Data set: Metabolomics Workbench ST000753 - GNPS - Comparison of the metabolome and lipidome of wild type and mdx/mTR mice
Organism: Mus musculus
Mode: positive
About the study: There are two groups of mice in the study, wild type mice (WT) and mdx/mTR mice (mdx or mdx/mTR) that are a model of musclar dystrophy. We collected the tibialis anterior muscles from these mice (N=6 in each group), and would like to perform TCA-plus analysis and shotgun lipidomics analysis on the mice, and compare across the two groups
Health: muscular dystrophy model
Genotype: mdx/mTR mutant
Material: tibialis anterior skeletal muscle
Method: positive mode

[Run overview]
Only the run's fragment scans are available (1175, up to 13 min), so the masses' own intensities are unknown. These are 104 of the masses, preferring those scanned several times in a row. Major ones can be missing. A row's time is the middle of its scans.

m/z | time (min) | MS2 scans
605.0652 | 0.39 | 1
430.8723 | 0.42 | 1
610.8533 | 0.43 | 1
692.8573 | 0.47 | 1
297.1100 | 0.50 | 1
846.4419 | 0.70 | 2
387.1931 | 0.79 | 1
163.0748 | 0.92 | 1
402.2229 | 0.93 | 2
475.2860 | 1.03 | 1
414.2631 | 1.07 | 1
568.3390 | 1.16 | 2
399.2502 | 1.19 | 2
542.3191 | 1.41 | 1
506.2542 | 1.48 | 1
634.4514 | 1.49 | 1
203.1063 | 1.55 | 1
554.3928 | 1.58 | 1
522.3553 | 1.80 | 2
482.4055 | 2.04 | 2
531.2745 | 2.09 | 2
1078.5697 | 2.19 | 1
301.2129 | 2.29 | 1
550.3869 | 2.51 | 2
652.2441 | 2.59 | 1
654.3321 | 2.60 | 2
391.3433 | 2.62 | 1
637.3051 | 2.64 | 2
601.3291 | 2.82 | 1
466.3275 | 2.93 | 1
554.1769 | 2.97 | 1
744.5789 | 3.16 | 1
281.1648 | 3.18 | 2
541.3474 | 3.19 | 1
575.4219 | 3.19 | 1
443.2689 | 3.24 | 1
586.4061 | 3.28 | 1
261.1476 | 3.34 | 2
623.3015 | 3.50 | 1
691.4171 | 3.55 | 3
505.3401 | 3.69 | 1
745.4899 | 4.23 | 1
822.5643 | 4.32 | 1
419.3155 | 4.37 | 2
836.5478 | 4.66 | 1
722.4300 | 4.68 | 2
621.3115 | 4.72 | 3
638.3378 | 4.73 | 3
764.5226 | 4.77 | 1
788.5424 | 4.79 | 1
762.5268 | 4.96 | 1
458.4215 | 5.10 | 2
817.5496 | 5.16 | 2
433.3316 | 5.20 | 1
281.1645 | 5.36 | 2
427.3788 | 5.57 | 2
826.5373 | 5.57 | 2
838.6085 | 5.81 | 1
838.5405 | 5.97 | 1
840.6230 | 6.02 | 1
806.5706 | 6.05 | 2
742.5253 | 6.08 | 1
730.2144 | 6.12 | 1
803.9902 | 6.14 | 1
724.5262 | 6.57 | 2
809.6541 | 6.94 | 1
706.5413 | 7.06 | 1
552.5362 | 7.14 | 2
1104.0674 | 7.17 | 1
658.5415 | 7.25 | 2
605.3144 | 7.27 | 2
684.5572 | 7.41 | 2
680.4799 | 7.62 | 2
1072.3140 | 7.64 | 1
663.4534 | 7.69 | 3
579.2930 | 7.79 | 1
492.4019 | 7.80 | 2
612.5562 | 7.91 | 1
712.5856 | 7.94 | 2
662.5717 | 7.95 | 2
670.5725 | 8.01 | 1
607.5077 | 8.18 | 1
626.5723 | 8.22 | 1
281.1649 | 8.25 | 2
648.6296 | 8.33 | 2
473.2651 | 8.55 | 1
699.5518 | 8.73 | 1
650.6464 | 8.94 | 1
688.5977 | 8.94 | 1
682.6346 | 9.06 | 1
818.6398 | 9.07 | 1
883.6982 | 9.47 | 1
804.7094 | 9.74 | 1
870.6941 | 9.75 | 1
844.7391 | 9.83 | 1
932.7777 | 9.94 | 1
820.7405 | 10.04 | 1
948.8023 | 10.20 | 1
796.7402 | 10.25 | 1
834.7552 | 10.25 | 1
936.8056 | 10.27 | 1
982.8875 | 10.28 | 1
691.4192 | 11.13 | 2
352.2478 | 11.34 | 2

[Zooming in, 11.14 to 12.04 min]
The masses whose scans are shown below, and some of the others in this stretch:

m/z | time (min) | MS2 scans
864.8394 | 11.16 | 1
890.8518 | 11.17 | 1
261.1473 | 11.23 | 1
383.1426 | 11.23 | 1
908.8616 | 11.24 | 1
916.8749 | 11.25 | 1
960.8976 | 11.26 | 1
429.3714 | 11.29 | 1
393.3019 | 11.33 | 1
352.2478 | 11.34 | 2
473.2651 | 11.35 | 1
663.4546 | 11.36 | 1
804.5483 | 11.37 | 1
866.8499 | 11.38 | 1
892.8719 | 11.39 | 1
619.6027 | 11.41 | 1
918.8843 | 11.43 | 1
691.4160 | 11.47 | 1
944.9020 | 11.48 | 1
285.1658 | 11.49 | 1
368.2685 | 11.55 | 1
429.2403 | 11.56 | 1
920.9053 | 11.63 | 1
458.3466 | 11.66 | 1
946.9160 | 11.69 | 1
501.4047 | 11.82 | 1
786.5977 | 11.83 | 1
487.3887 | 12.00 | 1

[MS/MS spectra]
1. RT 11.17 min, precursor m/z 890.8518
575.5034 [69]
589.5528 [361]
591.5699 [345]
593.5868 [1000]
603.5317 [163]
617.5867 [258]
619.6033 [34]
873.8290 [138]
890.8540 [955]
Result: Best ion formula, uncertain: C57H112NO5+.
Fragment ions: 890.8540 = C57H112NO5+ (precursor); 873.8290 = C57H109O5+ (loss of NH3); 617.5867 = C41H77O3+; 593.5868 = C39H77O3+; 591.5699 = C39H75O3+; 589.5528 = C39H73O3+

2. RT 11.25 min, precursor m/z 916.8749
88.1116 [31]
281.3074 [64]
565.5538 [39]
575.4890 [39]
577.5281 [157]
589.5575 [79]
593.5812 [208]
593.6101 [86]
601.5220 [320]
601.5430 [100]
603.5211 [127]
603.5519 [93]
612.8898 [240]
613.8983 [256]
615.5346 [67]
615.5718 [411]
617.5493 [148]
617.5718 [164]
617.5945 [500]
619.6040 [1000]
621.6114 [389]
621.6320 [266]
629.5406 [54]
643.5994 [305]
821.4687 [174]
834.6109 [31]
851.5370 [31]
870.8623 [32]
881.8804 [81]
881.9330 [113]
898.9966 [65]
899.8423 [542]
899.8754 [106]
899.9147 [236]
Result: Best ion formula, uncertain: C59H114NO5+. A better scan would help confirm this.

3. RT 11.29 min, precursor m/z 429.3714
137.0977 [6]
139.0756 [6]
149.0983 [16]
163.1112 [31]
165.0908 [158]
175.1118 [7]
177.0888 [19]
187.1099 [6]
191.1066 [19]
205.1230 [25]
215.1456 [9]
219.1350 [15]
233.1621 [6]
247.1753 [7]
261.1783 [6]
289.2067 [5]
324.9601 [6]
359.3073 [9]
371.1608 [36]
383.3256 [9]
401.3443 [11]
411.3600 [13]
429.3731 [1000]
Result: The ion is C29H49O2+. (p = 0.98). Class: Prenol lipids.
Possible structures for C29H48O2 [M+H]+ (probability): 0.26 Cc1c(C)c2c(c(C)c1O)CCC(C)(C=CCC(C)CCCC(C)CCCC(C)C)O2; 0.74 none of these
Fragment ions: 429.3731 = C29H49O2+ (precursor); 411.3600 = C29H47O+ (loss of H2O); 401.3443 = C27H45O2+ (loss of C2H4); 205.1230 = C13H17O2+; 191.1066 = C12H15O2+; 175.1118 = C12H15O+; 165.0908 = C10H13O2+; 163.1112 = C11H15O+

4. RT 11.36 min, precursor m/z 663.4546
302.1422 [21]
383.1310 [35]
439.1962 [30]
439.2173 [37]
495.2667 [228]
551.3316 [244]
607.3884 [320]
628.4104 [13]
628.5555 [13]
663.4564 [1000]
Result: [M+H]+ of C42H63O4P; probably Tris(2,4-di-tert-butylphenyl)phosphate, CC(C)(C)c1ccc(OP(=O)(Oc2ccc(C(C)(C)C)cc2C(C)(C)C)Oc2ccc(C(C)(C)C)cc2C(C)(C)C)c(C(C)(C)C)c1 or a near isomer. (p = 0.73). Class: Organic phosphoric acids and derivatives.
Possible structures for C42H63O4P [M+H]+ (probability): 0.39 Tris(2,4-di-tert-butylphenyl)phosphate, CC(C)(C)c1ccc(OP(=O)(Oc2ccc(C(C)(C)C)cc2C(C)(C)C)Oc2ccc(C(C)(C)C)cc2C(C)(C)C)c(C(C)(C)C)c1; 0.04 tris(3,5-ditert-butylphenyl) phosphate, CC(C)(C)c1cc(OP(=O)(Oc2cc(C(C)(C)C)cc(C(C)(C)C)c2)Oc2cc(C(C)(C)C)cc(C(C)(C)C)c2)cc(C(C)(C)C)c1; 0.57 none of these
Fragment ions: 663.4564 = C42H64O4P+ (precursor); 607.3884 = C38H56O4P+ (loss of C4H8); 551.3316 = C34H48O4P+ (loss of C8H16); 495.2667 = C30H40O4P+ (loss of C12H24)

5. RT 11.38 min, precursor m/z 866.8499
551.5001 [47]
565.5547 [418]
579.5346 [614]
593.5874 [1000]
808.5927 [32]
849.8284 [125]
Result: Best ion formula, uncertain: C55H112NO5+.
Fragment ions: 849.8284 = C55H109O5+ (loss of NH3); 593.5874 = C39H77O3+; 565.5547 = C37H73O3+

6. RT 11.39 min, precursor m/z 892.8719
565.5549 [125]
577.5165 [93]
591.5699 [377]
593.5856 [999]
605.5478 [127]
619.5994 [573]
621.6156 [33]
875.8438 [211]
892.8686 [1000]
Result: Best ion formula, uncertain: C57H114NO5+.
Fragment ions: 892.8686 = C57H114NO5+ (precursor); 875.8438 = C57H111O5+ (loss of NH3); 619.5994 = C41H79O3+; 593.5856 = C39H77O3+; 591.5699 = C39H75O3+; 565.5549 = C37H73O3+

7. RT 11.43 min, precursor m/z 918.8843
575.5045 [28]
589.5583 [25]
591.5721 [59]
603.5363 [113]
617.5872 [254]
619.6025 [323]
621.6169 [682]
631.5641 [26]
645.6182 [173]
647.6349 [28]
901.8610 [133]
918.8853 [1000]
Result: Best ion formula, uncertain: C59H116NO5+.
Fragment ions: 918.8853 = C59H116NO5+ (precursor); 901.8610 = C59H113O5+ (loss of NH3); 647.6349 = C43H83O3+; 645.6182 = C43H81O3+; 621.6169 = C41H81O3+; 619.6025 = C41H79O3+; 617.5872 = C41H77O3+; 591.5721 = C39H75O3+

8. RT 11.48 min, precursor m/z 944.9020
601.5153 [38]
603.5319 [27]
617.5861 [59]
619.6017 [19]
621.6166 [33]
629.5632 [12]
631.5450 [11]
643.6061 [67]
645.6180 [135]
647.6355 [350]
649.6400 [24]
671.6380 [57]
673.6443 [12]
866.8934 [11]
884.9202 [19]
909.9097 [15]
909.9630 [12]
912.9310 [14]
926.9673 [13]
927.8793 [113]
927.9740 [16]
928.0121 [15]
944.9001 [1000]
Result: Best ion formula, uncertain: C61H118NO5+.
Fragment ions: 944.9001 = C61H118NO5+ (precursor); 927.8793 = C61H115O5+ (loss of NH3); 671.6380 = C45H83O3+; 647.6355 = C43H83O3+; 645.6180 = C43H81O3+; 643.6061 = C43H79O3+; 621.6166 = C41H81O3+; 619.6017 = C41H79O3+; 617.5861 = C41H77O3+; 603.5319 = C39H71O4+

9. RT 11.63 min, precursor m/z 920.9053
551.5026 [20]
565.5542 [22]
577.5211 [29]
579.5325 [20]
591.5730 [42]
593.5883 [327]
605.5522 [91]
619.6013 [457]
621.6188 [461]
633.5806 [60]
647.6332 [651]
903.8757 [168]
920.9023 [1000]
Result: Best ion formula, uncertain: C59H118NO5+.
Fragment ions: 920.9023 = C59H118NO5+ (precursor); 903.8757 = C59H115O5+ (loss of NH3); 647.6332 = C43H83O3+; 621.6188 = C41H81O3+; 619.6013 = C41H79O3+; 593.5883 = C39H77O3+; 591.5730 = C39H75O3+

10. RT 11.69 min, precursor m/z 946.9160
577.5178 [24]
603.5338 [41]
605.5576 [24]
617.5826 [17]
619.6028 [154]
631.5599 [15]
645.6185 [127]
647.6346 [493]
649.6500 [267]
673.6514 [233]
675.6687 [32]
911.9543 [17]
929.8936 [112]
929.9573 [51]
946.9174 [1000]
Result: Likely formula C61H116O5 ([M+NH4]+, ion C61H120NO5+). (p = 0.97).
Fragment ions: 946.9174 = C61H120NO5+ (precursor); 929.8936 = C61H117O5+ (loss of NH3); 675.6687 = C45H87O3+; 673.6514 = C45H85O3+; 649.6500 = C43H85O3+; 647.6346 = C43H83O3+; 645.6185 = C43H81O3+; 619.6028 = C41H79O3+; 577.5178 = C37H69O4+

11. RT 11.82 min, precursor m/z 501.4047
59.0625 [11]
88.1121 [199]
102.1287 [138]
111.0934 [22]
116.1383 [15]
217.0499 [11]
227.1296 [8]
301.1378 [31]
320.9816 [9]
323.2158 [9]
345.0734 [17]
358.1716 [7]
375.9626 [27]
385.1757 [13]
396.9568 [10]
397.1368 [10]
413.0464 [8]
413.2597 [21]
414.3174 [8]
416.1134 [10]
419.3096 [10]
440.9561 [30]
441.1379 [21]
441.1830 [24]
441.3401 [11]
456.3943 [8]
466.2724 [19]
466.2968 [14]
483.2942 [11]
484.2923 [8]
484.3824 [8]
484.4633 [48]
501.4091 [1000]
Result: Best ion formula, uncertain: C31H53N2O3+. (p = 0.54).
Fragment ions: 501.4091 = C31H53N2O3+ (precursor); 102.1287 = C6H16N+; 88.1121 = C5H14N+

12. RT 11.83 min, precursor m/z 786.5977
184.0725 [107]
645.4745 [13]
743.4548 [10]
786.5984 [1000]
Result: Best ion formula, uncertain: C44H85NO8P+. (p = 0.82).
Fragment ions: 786.5984 = C44H85NO8P+ (precursor); 184.0725 = C5H15NO4P+

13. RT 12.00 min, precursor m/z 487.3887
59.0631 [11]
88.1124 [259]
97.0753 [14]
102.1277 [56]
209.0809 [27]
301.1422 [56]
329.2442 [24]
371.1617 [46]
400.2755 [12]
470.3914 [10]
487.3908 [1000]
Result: By mass alone: 102.1277 C6H16N+, 88.1124 C5H14N+.

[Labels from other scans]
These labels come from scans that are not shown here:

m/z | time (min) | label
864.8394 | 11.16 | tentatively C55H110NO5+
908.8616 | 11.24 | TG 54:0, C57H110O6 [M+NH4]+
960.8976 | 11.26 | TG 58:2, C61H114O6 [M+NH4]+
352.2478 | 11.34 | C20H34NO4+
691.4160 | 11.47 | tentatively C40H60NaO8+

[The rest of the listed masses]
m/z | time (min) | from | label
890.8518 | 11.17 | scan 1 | tentatively C57H112NO5+
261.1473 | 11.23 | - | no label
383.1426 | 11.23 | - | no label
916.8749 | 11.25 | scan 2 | tentatively C59H114NO5+
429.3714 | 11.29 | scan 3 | C29H49O2+
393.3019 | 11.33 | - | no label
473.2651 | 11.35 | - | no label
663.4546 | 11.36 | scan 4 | likely Tris(2,4-di-tert-butylphenyl)phosphate or an isomer, C42H63O4P [M+H]+, usually a lab contaminant
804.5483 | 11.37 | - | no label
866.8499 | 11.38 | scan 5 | tentatively C55H112NO5+
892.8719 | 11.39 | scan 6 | tentatively C57H114NO5+
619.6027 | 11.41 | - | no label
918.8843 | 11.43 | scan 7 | tentatively C59H116NO5+
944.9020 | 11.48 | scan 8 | tentatively C61H118NO5+
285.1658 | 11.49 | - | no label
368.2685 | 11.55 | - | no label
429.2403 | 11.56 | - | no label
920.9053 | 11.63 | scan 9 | tentatively C59H118NO5+
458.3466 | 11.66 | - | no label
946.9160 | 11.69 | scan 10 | probably C61H116O5 [M+NH4]+
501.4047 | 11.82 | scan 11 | tentatively C31H53N2O3+
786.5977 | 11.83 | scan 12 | tentatively C44H85NO8P+
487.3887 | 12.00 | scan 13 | no label